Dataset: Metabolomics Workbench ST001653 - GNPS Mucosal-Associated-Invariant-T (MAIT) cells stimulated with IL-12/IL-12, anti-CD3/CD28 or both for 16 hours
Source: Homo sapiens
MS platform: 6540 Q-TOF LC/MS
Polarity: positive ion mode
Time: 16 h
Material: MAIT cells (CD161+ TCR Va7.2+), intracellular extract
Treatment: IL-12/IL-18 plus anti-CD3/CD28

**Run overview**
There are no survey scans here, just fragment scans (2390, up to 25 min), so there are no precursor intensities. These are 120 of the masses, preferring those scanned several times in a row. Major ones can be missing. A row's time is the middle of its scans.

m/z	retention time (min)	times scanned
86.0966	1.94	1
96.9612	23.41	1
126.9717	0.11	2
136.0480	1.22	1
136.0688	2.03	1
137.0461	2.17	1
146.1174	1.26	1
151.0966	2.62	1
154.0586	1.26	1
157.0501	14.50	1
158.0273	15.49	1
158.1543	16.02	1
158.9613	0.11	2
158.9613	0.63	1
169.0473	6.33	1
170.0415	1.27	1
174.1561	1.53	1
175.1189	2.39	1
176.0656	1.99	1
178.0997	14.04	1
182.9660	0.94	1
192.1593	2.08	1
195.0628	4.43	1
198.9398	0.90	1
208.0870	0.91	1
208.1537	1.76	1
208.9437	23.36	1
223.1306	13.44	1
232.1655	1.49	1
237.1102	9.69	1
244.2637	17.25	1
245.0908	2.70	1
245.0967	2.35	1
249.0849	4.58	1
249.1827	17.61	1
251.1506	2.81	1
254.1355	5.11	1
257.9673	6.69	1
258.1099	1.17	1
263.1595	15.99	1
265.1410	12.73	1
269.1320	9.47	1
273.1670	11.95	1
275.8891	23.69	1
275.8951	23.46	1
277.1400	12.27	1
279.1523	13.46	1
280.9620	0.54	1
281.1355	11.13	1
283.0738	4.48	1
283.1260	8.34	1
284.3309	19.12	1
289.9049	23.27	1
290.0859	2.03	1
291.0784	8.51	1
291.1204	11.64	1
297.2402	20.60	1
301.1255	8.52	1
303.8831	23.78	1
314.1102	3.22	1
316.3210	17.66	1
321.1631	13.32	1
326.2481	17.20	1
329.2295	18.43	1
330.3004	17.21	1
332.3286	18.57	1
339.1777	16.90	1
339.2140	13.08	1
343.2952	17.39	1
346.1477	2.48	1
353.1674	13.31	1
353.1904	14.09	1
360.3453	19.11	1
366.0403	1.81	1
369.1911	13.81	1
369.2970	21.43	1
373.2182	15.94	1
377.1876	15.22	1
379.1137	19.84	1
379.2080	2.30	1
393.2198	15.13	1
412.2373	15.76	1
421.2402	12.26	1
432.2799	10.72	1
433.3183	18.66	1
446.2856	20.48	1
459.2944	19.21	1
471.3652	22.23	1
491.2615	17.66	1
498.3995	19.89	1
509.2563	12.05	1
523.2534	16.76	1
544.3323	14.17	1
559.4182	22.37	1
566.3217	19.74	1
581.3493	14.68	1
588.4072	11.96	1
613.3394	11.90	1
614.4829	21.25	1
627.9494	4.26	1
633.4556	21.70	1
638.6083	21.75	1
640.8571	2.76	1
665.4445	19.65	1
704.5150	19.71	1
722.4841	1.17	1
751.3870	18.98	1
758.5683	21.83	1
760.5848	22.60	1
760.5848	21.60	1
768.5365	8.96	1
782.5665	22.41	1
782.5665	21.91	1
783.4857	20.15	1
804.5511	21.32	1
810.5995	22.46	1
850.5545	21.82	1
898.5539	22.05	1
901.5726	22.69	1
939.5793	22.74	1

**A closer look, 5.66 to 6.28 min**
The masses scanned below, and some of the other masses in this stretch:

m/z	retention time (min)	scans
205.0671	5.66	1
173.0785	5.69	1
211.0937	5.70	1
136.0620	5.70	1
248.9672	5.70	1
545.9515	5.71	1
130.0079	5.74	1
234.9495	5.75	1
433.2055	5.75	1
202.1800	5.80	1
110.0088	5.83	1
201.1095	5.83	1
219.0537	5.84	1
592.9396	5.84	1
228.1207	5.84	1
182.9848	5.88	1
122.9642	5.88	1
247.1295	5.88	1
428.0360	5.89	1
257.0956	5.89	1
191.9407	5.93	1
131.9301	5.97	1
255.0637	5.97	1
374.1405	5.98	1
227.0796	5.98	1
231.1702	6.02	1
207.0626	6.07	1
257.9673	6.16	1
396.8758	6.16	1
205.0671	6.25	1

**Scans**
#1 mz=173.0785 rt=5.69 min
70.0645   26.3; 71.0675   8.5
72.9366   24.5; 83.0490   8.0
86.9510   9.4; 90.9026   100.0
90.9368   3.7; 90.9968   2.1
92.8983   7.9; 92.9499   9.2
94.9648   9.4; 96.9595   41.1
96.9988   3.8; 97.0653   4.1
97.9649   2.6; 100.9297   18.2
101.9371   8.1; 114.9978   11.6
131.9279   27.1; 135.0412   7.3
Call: Likely inorganic or metal-containing ion. (p = 0.80)

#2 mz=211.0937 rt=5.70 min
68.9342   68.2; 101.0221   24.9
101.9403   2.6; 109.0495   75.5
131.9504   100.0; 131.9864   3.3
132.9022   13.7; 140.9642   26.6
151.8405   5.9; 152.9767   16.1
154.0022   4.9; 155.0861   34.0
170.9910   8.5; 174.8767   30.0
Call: Fragments with one fitting formula: 109.0495 C3H9O4+. Formula: undetermined. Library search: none.

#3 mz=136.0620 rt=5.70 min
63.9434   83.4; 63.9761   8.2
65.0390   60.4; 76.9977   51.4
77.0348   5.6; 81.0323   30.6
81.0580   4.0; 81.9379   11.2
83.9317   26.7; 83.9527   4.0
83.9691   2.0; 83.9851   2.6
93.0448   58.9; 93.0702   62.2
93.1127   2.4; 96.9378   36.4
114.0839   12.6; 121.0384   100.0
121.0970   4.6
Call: Tentative composition C5H6N5+. Much of the strong signal is not assigned to this ion.

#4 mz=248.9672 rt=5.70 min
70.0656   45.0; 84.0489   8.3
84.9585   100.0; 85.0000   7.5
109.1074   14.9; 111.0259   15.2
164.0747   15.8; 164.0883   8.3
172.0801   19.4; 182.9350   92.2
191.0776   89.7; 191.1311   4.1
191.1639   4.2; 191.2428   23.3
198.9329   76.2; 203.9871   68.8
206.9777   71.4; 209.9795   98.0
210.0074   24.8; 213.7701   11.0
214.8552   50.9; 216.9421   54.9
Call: Precursor loses CH4O to 216.9421. Formula: undetermined. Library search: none.

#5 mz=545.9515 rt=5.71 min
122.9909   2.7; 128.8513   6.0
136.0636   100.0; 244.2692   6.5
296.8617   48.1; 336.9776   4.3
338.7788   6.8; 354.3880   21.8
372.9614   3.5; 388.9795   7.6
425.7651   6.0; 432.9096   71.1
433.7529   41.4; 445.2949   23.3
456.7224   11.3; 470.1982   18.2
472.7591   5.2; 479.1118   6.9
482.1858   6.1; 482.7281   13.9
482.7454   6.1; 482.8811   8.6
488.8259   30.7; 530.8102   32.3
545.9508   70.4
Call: Likely inorganic or metal-containing ion. (p = 0.65)

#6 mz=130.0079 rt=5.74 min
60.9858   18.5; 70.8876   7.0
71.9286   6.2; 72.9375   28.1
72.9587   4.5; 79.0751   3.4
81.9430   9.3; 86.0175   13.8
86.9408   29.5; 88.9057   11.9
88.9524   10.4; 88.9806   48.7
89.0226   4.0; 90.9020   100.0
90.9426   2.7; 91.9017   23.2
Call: Likely inorganic or metal-containing ion. (p = 0.65)

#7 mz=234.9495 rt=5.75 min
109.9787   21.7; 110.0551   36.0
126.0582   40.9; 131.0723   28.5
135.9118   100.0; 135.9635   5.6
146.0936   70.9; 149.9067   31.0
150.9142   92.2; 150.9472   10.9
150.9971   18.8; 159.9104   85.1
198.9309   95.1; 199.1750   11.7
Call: Likely inorganic or metal-containing ion. (p = 0.65)

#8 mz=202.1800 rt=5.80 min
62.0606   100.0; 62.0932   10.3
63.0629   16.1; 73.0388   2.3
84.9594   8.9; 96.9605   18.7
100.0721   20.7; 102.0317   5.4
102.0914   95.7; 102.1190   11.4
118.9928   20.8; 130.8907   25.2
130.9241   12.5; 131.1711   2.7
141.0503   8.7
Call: Likely 4-Hydroxy-1-(2-hydroxyethyl)-2,2,6,6-tetramethylpiperidine, CC1(C)CC(O)CC(C)(C)N1CCO (C11H23NO2, [M+H]+). (p = 0.81).
Annotated peaks:
  102.0914: C5H12NO+
  62.0606: C2H8NO+
Structure candidates for C11H23NO2 [M+H]+, most likely first:
  4-Hydroxy-1-(2-hydroxyethyl)-2,2,6,6-tetramethylpiperidine, CC1(C)CC(O)CC(C)(C)N1CCO 0.81
  something else 0.19

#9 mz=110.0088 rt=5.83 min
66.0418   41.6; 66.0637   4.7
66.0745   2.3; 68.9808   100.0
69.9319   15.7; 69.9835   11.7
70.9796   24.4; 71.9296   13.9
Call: Likely inorganic or metal-containing ion. (p = 0.80)

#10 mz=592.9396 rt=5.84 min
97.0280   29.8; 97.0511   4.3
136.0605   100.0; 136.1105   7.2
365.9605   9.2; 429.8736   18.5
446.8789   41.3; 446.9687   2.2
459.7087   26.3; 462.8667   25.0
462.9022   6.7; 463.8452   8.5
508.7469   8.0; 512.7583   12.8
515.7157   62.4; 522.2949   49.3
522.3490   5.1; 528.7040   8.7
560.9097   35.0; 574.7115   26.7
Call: Likely inorganic or metal-containing ion. (p = 0.65)

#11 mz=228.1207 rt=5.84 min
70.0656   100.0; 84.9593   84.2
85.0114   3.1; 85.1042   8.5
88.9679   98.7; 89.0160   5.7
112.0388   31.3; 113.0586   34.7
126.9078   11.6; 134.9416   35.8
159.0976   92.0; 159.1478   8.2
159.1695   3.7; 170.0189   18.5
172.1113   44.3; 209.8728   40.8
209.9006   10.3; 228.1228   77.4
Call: Fragments with one fitting formula: 112.0388 C5H6NO2+, 70.0656 C4H8N+. Formula: undetermined. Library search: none.

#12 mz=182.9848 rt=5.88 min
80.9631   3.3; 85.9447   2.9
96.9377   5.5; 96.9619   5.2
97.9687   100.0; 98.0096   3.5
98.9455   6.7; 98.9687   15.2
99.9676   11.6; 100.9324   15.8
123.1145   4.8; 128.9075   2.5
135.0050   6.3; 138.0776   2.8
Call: Likely inorganic or metal-containing ion. (p = 0.80)

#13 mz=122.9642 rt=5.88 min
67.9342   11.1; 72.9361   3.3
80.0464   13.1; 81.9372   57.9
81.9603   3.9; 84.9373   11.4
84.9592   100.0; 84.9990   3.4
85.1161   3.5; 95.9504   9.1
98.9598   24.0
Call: Likely inorganic or metal-containing ion. (p = 0.80)

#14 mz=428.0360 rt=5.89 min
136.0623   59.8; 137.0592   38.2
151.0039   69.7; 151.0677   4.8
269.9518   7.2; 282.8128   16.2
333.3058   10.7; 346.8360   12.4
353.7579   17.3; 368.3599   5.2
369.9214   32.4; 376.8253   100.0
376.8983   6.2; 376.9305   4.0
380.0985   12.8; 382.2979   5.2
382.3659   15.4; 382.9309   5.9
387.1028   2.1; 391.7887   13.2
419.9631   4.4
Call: Ion formula C10H16N5O10P2+; adduct and structure open. A better scan would help confirm this.

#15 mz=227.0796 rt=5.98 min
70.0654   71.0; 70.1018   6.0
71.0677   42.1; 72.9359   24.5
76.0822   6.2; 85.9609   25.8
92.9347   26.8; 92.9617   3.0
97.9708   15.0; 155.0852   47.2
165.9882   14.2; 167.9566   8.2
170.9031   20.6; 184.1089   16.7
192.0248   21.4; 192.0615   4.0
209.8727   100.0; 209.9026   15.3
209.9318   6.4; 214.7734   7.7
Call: Fragments with one fitting formula: 155.0852 C12H11+, 70.0654 C4H8N+. Formula: undetermined. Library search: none.

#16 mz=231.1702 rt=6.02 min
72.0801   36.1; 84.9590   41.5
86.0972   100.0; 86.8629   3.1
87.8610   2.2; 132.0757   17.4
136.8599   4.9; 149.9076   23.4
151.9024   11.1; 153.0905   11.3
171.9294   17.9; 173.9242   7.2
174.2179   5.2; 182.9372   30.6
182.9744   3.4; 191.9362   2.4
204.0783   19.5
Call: Likely formula C11H22N2O3 ([M+H]+, ion C11H23N2O3+). Much of the strong signal is not assigned to this ion.

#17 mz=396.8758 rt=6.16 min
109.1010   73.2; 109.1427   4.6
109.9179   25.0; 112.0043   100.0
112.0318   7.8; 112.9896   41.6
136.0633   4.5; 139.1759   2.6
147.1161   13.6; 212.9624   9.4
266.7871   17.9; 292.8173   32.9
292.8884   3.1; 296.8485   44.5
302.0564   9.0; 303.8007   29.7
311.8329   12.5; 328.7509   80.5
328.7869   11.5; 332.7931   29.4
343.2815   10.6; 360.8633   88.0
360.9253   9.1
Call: Likely inorganic or metal-containing ion. (p = 0.65)

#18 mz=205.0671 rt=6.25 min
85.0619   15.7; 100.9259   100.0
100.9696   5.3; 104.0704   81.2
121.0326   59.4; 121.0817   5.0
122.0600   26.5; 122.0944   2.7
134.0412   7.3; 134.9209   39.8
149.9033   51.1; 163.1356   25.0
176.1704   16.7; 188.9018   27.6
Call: Formula: undetermined. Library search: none.

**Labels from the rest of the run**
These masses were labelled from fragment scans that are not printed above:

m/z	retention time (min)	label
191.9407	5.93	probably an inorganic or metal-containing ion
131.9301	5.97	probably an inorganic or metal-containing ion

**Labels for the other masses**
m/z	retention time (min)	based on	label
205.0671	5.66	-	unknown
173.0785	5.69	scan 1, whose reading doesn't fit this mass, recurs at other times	unknown (perhaps background, or a peak's tail)
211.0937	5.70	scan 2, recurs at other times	unknown (perhaps background, or a peak's tail)
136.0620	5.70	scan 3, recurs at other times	tentatively C5H6N5+ (the spectrum may be mixed) (perhaps background, or a peak's tail)
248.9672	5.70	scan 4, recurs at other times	unknown (perhaps background, or a peak's tail)
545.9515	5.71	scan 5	probably an inorganic or metal-containing ion
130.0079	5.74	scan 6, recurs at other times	probably an inorganic or metal-containing ion (perhaps background, or a peak's tail)
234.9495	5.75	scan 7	probably an inorganic or metal-containing ion
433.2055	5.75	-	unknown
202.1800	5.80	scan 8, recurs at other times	likely 4-Hydroxy-1-(2-hydroxyethyl)-2,2,6,6-tetramethylpiperidine, C11H23NO2 [M+H]+, usually a lab contaminant (perhaps background, or a peak's tail)
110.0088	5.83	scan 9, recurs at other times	probably an inorganic or metal-containing ion (perhaps background, or a peak's tail)
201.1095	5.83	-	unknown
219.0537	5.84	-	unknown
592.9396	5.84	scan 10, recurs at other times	probably an inorganic or metal-containing ion (perhaps background, or a peak's tail)
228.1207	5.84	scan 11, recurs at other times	unknown (perhaps background, or a peak's tail)
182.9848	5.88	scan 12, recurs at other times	probably an inorganic or metal-containing ion (perhaps background, or a peak's tail)
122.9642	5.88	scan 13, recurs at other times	probably an inorganic or metal-containing ion (perhaps background, or a peak's tail)
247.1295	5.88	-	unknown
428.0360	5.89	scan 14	probably C10H16N5O10P2+
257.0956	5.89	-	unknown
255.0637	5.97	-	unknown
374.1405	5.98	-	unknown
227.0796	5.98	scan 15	unknown
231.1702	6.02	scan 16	probably C11H22N2O3 [M+H]+ (the spectrum may be mixed)
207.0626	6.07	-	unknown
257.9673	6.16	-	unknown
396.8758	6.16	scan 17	probably an inorganic or metal-containing ion
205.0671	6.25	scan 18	unknown